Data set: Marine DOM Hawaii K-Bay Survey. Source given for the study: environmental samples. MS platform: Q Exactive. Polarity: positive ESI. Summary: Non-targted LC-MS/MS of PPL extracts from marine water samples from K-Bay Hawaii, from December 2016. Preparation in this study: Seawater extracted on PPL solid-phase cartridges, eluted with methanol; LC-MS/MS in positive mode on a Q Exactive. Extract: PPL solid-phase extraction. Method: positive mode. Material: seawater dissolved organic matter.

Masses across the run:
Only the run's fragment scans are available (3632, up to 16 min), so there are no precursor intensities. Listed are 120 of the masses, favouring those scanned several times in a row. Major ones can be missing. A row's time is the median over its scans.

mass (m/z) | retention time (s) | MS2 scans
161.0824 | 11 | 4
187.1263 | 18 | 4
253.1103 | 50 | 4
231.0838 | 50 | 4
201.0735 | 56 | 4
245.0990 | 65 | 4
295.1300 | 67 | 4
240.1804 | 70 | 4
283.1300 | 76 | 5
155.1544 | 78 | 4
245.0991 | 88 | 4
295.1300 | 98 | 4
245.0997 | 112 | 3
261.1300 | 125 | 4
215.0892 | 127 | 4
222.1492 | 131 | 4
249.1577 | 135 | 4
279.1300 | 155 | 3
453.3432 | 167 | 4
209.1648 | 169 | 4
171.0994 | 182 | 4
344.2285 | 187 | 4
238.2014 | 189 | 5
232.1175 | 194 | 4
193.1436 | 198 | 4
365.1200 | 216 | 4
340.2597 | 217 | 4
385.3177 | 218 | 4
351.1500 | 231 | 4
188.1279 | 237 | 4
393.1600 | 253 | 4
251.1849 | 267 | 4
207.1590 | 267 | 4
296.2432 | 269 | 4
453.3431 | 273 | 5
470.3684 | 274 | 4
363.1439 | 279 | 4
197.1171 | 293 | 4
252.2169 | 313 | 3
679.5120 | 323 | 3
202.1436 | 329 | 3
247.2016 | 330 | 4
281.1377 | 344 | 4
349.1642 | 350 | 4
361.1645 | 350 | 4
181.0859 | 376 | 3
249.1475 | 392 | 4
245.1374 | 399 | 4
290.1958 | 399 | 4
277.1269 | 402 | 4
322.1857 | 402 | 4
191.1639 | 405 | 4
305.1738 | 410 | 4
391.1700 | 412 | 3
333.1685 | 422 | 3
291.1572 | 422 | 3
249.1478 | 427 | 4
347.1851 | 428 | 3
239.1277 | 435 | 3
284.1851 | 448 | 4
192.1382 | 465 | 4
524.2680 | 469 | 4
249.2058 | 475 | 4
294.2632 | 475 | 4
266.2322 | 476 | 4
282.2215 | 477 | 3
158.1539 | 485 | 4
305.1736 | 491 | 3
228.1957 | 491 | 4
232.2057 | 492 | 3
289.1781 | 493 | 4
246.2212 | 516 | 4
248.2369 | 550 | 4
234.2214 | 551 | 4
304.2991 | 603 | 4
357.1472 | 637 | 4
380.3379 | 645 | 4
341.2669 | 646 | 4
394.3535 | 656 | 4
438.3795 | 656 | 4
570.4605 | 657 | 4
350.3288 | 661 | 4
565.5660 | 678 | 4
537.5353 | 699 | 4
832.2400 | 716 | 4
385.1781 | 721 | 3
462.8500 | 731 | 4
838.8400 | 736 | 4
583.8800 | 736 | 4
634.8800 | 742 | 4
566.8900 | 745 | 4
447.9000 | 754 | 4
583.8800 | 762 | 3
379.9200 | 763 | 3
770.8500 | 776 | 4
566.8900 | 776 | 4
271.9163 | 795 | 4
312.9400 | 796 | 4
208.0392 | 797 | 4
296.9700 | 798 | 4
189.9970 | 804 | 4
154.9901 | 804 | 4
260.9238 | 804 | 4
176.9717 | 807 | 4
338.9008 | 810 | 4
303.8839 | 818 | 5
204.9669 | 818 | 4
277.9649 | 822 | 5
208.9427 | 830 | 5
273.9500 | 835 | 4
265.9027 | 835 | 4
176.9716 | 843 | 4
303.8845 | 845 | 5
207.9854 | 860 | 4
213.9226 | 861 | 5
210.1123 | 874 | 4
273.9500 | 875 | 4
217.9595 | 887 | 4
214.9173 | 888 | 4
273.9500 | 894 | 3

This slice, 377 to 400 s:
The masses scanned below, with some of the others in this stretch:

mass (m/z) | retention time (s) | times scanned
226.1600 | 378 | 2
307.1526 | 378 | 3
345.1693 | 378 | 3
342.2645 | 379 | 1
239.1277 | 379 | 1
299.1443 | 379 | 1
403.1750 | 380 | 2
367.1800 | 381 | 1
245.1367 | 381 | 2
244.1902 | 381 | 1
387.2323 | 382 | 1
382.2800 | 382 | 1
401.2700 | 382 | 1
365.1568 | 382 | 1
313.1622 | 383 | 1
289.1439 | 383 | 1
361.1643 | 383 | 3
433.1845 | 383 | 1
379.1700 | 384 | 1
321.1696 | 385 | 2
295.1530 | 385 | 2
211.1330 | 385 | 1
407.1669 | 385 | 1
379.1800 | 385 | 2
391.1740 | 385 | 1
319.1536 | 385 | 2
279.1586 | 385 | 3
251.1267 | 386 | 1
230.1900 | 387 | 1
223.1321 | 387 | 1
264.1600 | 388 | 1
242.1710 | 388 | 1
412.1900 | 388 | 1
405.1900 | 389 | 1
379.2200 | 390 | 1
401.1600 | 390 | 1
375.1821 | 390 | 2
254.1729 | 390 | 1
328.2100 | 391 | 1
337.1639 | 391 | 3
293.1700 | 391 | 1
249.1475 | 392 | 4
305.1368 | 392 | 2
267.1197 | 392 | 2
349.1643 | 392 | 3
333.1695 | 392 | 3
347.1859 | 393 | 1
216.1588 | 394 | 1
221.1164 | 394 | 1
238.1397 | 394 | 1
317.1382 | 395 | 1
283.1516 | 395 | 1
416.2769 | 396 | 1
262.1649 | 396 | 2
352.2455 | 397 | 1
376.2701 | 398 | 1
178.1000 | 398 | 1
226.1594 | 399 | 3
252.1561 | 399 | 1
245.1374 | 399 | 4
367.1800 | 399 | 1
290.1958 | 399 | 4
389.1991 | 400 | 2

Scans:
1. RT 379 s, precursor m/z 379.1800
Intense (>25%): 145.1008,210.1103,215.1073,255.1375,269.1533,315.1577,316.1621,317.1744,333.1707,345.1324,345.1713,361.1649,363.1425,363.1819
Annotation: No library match. Formula: undetermined. By mass alone: 145.1008 C11H13+.

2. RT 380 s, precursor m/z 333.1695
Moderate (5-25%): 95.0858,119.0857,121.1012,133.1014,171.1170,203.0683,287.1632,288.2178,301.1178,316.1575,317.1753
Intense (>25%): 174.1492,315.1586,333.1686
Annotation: Ion C19H25O5+, likely [M+H]+ of C19H24O5; structure open.
Fragment ions: 333.1686 = precursor; 315.1586 = C19H23O4+; 287.1632 = C18H23O3+; 171.1170 = C13H15+; 133.1014 = C10H13+; 121.1012 = C9H13+; 119.0857 = C9H11+; 95.0858 = C7H11+

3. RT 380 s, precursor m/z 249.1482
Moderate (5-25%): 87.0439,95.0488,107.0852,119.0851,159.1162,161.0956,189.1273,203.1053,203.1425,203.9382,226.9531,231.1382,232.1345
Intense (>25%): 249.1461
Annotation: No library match. Formula: undetermined. Neutral losses: H2O to 231.1382, CH2O2 to 203.1425, C2H4O2 to 189.1273. By mass alone: 119.0851 C9H11+, 107.0852 C8H11+, 87.0439 C4H7O2+.

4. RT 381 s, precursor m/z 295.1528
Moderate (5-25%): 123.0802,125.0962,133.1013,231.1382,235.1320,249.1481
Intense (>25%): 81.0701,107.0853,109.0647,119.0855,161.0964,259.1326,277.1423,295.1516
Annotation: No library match. Formula: undetermined. Neutral losses: H2O to 277.1423, 2 H2O to 259.1326, C2H4O2 to 235.1320, CH2O2 + H2O to 231.1382. By mass alone: 133.1013 C10H13+, 119.0855 C9H11+, 107.0853 C8H11+, 81.0701 C6H9+.

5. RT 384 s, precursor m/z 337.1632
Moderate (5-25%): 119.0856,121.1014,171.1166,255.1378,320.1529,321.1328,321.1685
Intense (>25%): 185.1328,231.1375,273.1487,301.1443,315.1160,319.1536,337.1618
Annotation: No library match. Formula: undetermined. Neutral losses: H2O to 319.1536, CH2O2 + H2O to 273.1487. By mass alone: 171.1166 C13H15+, 121.1014 C9H13+, 119.0856 C9H11+.

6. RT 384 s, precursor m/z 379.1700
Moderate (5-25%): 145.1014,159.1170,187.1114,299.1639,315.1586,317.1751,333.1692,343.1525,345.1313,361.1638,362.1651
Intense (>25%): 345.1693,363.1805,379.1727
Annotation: Probably not a sample metabolite as such: calcium adduct ion, CaC15H33NO5S+.

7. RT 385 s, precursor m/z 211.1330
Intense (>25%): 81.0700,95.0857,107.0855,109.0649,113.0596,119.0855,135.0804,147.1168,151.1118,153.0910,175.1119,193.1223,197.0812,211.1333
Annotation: Ion formula C12H19O3+; adduct and structure open.
Fragment ions: 211.1333 = precursor; 193.1223 = C12H17O2+; 175.1119 = C12H15O+; 153.0910 = C9H13O2+; 151.1118 = C10H15O+; 147.1168 = C11H15+; 135.0804 = C9H11O+; 119.0855 = C9H11+; 113.0596 = C6H9O2+; 109.0649 = C7H9O+; 107.0855 = C8H11+; 95.0857 = C7H11+; 81.0700 = C6H9+

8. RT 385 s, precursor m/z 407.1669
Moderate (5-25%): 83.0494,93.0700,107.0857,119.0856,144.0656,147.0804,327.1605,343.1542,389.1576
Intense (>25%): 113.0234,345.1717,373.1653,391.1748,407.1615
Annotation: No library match. Formula: undetermined. Neutral losses: H2O to 389.1576. By mass alone: 144.0656 C6H10NO3+, 119.0856 C9H11+, 113.0234 C5H5O3+, 107.0857 C8H11+, 93.0700 C7H9+.

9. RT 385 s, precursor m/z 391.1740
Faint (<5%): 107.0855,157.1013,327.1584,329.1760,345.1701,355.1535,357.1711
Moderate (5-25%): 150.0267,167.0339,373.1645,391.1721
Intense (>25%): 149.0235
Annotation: Ion formula C21H27O7+; adduct and structure open. A better scan would help confirm this.
Fragment ions: 391.1721 = precursor; 373.1645 = C21H25O6+; 327.1584 = C20H23O4+; 167.0339 = C8H7O4+; 149.0235 = C8H5O3+

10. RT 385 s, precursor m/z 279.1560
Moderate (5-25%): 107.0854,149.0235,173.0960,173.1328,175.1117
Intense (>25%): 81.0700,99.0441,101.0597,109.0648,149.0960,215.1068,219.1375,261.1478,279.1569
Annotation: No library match. Formula candidates: C10H24N4O3P+, score 0.15; C14H24NaO4+, score 0.09. By mass alone: 107.0854 C8H11+, 81.0700 C6H9+.

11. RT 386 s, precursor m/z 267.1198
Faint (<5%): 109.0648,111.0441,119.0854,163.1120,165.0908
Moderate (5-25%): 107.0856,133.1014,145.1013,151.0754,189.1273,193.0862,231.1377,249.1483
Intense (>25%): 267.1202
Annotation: Ion C12H20NaO5+, likely [M+Na]+ of C12H20O5; structure open. A better scan would help confirm this.
Fragment ions: 267.1202 = precursor; 193.0862 = C11H13O3+; 165.0908 = C10H13O2+; 163.1120 = C11H15O+; 151.0754 = C9H11O2+; 145.1013 = C11H13+; 133.1014 = C10H13+; 119.0854 = C9H11+; 111.0441 = C6H7O2+; 109.0648 = C7H9O+; 107.0856 = C8H11+

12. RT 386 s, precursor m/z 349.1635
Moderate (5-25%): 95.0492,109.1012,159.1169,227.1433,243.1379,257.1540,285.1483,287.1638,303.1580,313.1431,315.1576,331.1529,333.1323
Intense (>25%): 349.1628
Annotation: Ion C19H25O6+, likely [M+H]+ of C19H24O6; structure open.
Structure candidates for C19H24O6 [M+H]+, most likely first: Eurycomalactone, CC1=CC(=O)C(O)C2(C)C1CC(=O)C1(C)C3C(=O)OC(C3C)C(O)C12 (0.15); CC(C)C1OC(=O)C=C2C3(C)CCC(O)C4(C)C(=O)OC(C34)C3OC213 (0.04); CC(CO)C1OC(=O)C=C2C3(C)CCCC4(C)C(=O)OC(C43)C3OC213 (0.03); none of these (0.78)
Fragment ions: 349.1628 = precursor; 333.1323 = C18H21O6+; 331.1529 = C19H23O5+; 313.1431 = C19H21O4+; 303.1580 = C18H23O4+; 287.1638 = C18H23O3+; 285.1483 = C18H21O3+; 257.1540 = C17H21O2+; 243.1379 = C16H19O2+; 227.1433 = C16H19O+; 159.1169 = C12H15+; 109.1012 = C8H13+; 95.0492 = C6H7O+

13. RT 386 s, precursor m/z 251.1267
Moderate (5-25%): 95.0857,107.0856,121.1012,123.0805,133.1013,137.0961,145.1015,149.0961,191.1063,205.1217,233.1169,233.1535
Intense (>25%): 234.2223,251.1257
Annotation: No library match. Formula: undetermined. Neutral losses: H2O to 233.1169, CH2O2 to 205.1217, C2H4O2 to 191.1063. By mass alone: 145.1015 C11H13+, 133.1013 C10H13+, 121.1012 C9H13+, 107.0856 C8H11+, 95.0857 C7H11+.

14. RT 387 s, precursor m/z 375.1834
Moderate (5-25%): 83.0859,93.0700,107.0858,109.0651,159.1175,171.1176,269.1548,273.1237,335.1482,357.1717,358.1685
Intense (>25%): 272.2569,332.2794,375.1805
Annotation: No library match. Formula: undetermined. Neutral losses: H2O to 357.1717. By mass alone: 171.1176 C13H15+, 159.1175 C12H15+, 107.0858 C8H11+, 93.0700 C7H9+, 83.0859 C6H11+.

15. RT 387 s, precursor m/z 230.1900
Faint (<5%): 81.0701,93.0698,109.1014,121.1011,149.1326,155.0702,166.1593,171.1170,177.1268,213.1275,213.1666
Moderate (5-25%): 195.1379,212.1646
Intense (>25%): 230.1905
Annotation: Tentative composition C16H24N+.

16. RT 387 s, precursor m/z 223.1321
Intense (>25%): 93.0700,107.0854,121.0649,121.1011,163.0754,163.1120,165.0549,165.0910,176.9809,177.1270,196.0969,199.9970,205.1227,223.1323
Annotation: Ion formula C13H19O3+; adduct and structure open.
Fragment ions: 223.1323 = precursor; 205.1227 = C13H17O2+; 177.1270 = C12H17O+; 165.0910 = C10H13O2+; 165.0549 = C9H9O3+; 163.1120 = C11H15O+; 163.0754 = C10H11O2+; 121.1011 = C9H13+; 121.0649 = C8H9O+; 107.0854 = C8H11+; 93.0700 = C7H9+

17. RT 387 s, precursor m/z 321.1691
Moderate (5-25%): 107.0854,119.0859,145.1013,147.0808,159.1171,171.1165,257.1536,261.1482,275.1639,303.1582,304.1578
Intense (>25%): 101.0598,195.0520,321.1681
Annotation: Ion C18H25O5+, likely [M+H]+ of C18H24O5; structure open.
Fragment ions: 321.1681 = precursor; 303.1582 = C18H23O4+; 275.1639 = C17H23O3+; 261.1482 = C16H21O3+; 257.1536 = C17H21O2+; 171.1165 = C13H15+; 159.1171 = C12H15+; 147.0808 = C10H11O+; 145.1013 = C11H13+; 119.0859 = C9H11+; 107.0854 = C8H11+; 101.0598 = C5H9O2+

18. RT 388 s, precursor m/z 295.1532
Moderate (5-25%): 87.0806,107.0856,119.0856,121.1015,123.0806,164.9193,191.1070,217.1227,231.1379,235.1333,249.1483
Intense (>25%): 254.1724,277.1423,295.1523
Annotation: Ion C16H23O5+, likely [M+H]+ of C16H22O5; structure open.
Structure candidates for C16H22O5 [M+H]+, most likely first: CC1CCC2C3(CC3)C(=O)OC3OC4(C)CCC1C32OO4 (0.07); C=C1C(=O)OC2OC3(C)CCC4C(C)CCC1(C)C24OO3 (0.05); CC1=C(C=O)OC2OC3(C)CCC4C(C)CCC1C24OO3 (0.04); none of these (0.84)
Fragment ions: 295.1523 = precursor; 277.1423 = C16H21O4+; 249.1483 = C15H21O3+; 235.1333 = C14H19O3+; 231.1379 = C15H19O2+; 217.1227 = C14H17O2+; 191.1070 = C12H15O2+; 123.0806 = C8H11O+; 121.1015 = C9H13+; 119.0856 = C9H11+; 107.0856 = C8H11+; 87.0806 = C5H11O+

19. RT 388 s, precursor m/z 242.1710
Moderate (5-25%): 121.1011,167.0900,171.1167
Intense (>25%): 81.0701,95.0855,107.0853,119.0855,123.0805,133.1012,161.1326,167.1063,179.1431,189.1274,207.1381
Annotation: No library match. Formula: undetermined.

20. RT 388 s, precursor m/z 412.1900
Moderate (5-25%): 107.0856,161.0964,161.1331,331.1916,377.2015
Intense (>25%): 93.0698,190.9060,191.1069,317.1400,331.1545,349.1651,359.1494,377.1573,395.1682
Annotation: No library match. Formula: undetermined. By mass alone: 161.1331 C12H17+, 107.0856 C8H11+, 93.0698 C7H9+.

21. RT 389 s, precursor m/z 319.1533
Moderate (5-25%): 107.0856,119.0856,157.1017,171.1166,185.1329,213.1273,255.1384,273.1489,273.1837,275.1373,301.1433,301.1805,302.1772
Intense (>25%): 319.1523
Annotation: Ion C18H23O5+, likely [M+H]+ of C18H22O5; structure open.
Fragment ions: 319.1523 = precursor; 301.1433 = C18H21O4+; 273.1489 = C17H21O3+; 255.1384 = C17H19O2+; 213.1273 = C15H17O+; 185.1329 = C14H17+; 171.1166 = C13H15+; 157.1017 = C12H13+; 119.0856 = C9H11+; 107.0856 = C8H11+

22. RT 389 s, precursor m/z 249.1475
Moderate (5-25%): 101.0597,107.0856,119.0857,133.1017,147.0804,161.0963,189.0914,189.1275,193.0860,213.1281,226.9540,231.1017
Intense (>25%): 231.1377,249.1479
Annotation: Ion C15H21O3+, likely [M+H]+ of C15H20O3; structure open.
Fragment ions: 249.1479 = precursor; 231.1377 = C15H19O2+; 213.1281 = C15H17O+; 193.0860 = C11H13O3+; 189.1275 = C13H17O+; 189.0914 = C12H13O2+; 161.0963 = C11H13O+; 147.0804 = C10H11O+; 133.1017 = C10H13+; 119.0857 = C9H11+; 107.0856 = C8H11+; 101.0597 = C5H9O2+

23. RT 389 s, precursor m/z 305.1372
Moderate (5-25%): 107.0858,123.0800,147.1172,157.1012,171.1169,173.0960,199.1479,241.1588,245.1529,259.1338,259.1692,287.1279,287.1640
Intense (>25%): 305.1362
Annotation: Tentative composition C15H22NaO5+.
Fragment ions: 305.1362 = precursor; 173.0960 = C12H13O+; 171.1169 = C13H15+; 157.1012 = C12H13+; 147.1172 = C11H15+; 123.0800 = C8H11O+; 107.0858 = C8H11+

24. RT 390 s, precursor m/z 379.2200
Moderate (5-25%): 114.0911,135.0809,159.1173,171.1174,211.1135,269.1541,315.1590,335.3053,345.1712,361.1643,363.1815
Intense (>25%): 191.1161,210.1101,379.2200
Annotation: Ion C18H32N2NaO5+, likely [M+Na]+ of C18H32N2O5; structure open.
Fragment ions: 379.2200 = precursor; 210.1101 = C9H17NNaO3+; 191.1161 = C9H16N2NaO+; 171.1174 = C13H15+; 159.1173 = C12H15+; 135.0809 = C9H11O+; 114.0911 = C6H12NO+

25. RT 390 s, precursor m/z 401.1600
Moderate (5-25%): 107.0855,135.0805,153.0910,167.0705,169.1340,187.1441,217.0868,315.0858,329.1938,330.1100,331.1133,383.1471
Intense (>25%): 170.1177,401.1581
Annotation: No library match. Formula candidates: C23H21N4O3+, score 0.37. By mass alone: 107.0855 C8H11+.

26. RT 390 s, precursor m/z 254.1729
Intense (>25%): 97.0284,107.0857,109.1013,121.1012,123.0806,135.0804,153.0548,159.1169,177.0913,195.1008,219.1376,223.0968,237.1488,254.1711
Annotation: Tentative composition C14H24NO3+. The call may need more than this one scan.
Fragment ions: 237.1488 = C14H21O3+; 219.1376 = C14H19O2+; 195.1008 = C11H15O3+; 177.0913 = C11H13O2+; 159.1169 = C12H15+; 153.0548 = C8H9O3+; 135.0804 = C9H11O+; 123.0806 = C8H11O+; 121.1012 = C9H13+; 109.1013 = C8H13+; 107.0857 = C8H11+; 97.0284 = C5H5O2+

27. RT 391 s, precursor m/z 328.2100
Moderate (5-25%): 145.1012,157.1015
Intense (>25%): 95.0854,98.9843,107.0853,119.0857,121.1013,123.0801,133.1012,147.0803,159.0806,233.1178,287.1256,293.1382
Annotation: Tentative composition C17H30NO5+. A better scan would help confirm this.
Structure candidates for C17H26O5 [M+NH4]+, most likely first: Hymenolide, C=C1C(=O)OC2CC(C)C3CC(O)OC(OCC)C3(C)CC12 (0.07); Dimethylhymenoxon, C=C1C(=O)OC2CC(C)C3CC(OC)OC(OC)C3(C)CC12 (0.05); Botrydial, CC(=O)OC1CC(C)C(C=O)C2(O)C1C(C)(C)CC2(C)C=O (0.03); none of these (0.85)
Fragment ions: 233.1178 = C14H17O3+; 159.0806 = C11H11O+; 157.1015 = C12H13+; 147.0803 = C10H11O+; 145.1012 = C11H13+; 133.1012 = C10H13+; 123.0801 = C8H11O+; 121.1013 = C9H13+; 119.0857 = C9H11+; 107.0853 = C8H11+; 95.0854 = C7H11+

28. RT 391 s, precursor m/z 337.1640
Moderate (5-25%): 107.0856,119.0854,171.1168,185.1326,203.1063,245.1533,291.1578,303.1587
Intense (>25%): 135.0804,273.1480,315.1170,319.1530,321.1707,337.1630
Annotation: Ion C18H25O6+, likely [M+H]+ of C18H24O6; structure open.
Fragment ions: 337.1630 = precursor; 319.1530 = C18H23O5+; 291.1578 = C17H23O4+; 273.1480 = C17H21O3+; 245.1533 = C16H21O2+; 203.1063 = C13H15O2+; 185.1326 = C14H17+; 171.1168 = C13H15+; 135.0804 = C9H11O+; 119.0854 = C9H11+; 107.0856 = C8H11+

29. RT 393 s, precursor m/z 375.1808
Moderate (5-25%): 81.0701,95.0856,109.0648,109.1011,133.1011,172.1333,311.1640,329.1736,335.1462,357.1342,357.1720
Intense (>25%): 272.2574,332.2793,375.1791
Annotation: Tentative composition C21H27O6+.
Fragment ions: 375.1791 = precursor; 357.1720 = C21H25O5+; 329.1736 = C20H25O4+; 311.1640 = C20H23O3+; 133.1011 = C10H13+; 109.1011 = C8H13+; 109.0648 = C7H9O+; 95.0856 = C7H11+; 81.0701 = C6H9+

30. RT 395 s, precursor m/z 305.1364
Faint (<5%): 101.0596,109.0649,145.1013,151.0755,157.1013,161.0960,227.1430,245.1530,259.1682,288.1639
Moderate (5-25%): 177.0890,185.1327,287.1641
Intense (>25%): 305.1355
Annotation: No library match. Formula: undetermined. By mass alone: 157.1013 C12H13+, 145.1013 C11H13+.

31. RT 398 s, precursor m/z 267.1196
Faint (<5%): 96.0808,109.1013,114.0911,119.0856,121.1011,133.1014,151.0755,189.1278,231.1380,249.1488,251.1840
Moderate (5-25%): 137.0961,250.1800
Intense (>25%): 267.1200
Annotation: Ion C12H20NaO5+, likely [M+Na]+ of C12H20O5; structure open.

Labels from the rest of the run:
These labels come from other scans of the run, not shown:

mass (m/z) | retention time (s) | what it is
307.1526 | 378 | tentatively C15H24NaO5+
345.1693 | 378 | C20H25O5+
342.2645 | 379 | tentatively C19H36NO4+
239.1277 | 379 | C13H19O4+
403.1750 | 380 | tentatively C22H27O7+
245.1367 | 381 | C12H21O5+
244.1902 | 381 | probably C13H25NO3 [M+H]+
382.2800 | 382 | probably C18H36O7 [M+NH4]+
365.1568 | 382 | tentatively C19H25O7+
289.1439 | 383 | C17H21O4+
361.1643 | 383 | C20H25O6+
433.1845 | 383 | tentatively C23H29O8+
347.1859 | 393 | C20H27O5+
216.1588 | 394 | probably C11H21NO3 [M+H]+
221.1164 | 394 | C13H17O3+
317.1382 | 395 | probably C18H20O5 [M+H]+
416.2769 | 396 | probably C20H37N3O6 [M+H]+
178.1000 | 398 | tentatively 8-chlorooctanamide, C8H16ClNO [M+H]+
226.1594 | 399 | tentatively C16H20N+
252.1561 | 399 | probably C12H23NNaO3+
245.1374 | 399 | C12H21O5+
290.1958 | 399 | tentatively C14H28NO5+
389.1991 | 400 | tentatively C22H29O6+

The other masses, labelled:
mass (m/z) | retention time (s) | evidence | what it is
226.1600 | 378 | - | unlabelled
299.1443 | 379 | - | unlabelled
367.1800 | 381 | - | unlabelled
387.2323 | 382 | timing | probably [M+Na]+ of the molecule that gives 382.2800 (C18H36O7)
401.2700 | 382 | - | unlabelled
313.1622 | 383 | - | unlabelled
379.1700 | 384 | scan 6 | probably a calcium adduct ion
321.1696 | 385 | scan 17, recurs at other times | probably C18H24O5 [M+H]+ (perhaps background, or a peak's tail)
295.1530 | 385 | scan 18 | probably C16H22O5 [M+H]+
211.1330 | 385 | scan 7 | C12H19O3+
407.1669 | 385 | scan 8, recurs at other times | unlabelled (perhaps background, or a peak's tail)
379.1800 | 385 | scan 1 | unlabelled
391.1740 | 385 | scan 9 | probably C21H27O7+
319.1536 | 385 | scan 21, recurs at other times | probably C18H22O5 [M+H]+ (perhaps background, or a peak's tail)
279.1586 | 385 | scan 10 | unlabelled
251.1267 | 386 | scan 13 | unlabelled
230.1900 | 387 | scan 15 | tentatively C16H24N+
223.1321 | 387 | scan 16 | C13H19O3+
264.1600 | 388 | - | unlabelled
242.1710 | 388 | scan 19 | unlabelled
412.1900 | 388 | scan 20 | unlabelled
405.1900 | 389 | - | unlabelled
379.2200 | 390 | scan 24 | probably C18H32N2O5 [M+Na]+
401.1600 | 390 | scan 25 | unlabelled
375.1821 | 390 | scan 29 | tentatively C21H27O6+
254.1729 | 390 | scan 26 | tentatively C14H24NO3+
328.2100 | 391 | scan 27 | tentatively C17H30NO5+
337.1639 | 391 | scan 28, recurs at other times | probably C18H24O6 [M+H]+ (perhaps background, or a peak's tail)
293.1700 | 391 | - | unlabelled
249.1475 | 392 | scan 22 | probably C15H20O3 [M+H]+
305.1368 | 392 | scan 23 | tentatively C15H22NaO5+
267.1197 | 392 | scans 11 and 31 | probably C12H20O5 [M+Na]+
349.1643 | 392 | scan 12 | probably C19H24O6 [M+H]+
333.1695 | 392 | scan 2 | probably C19H24O5 [M+H]+
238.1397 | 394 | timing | probably [M+Na]+ of the molecule that gives 216.1588 (C11H21NO3)
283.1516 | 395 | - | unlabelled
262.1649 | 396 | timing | probably [M+NH4]+ of the molecule that gives 267.1197 (C12H20O5)
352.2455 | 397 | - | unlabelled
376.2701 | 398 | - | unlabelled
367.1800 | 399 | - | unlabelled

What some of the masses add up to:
- At 382 s, 2 masses probably come from one molecule, C18H36O7: 382.2800 [M+NH4]+ and 387.2323 [M+Na]+.
- At 392 s, 2 masses probably come from one molecule, C12H20O5: 267.1197 [M+Na]+ and 262.1649 [M+NH4]+.
- At 394 s, 2 masses probably come from one molecule, C11H21NO3: 216.1588 [M+H]+ and 238.1397 [M+Na]+.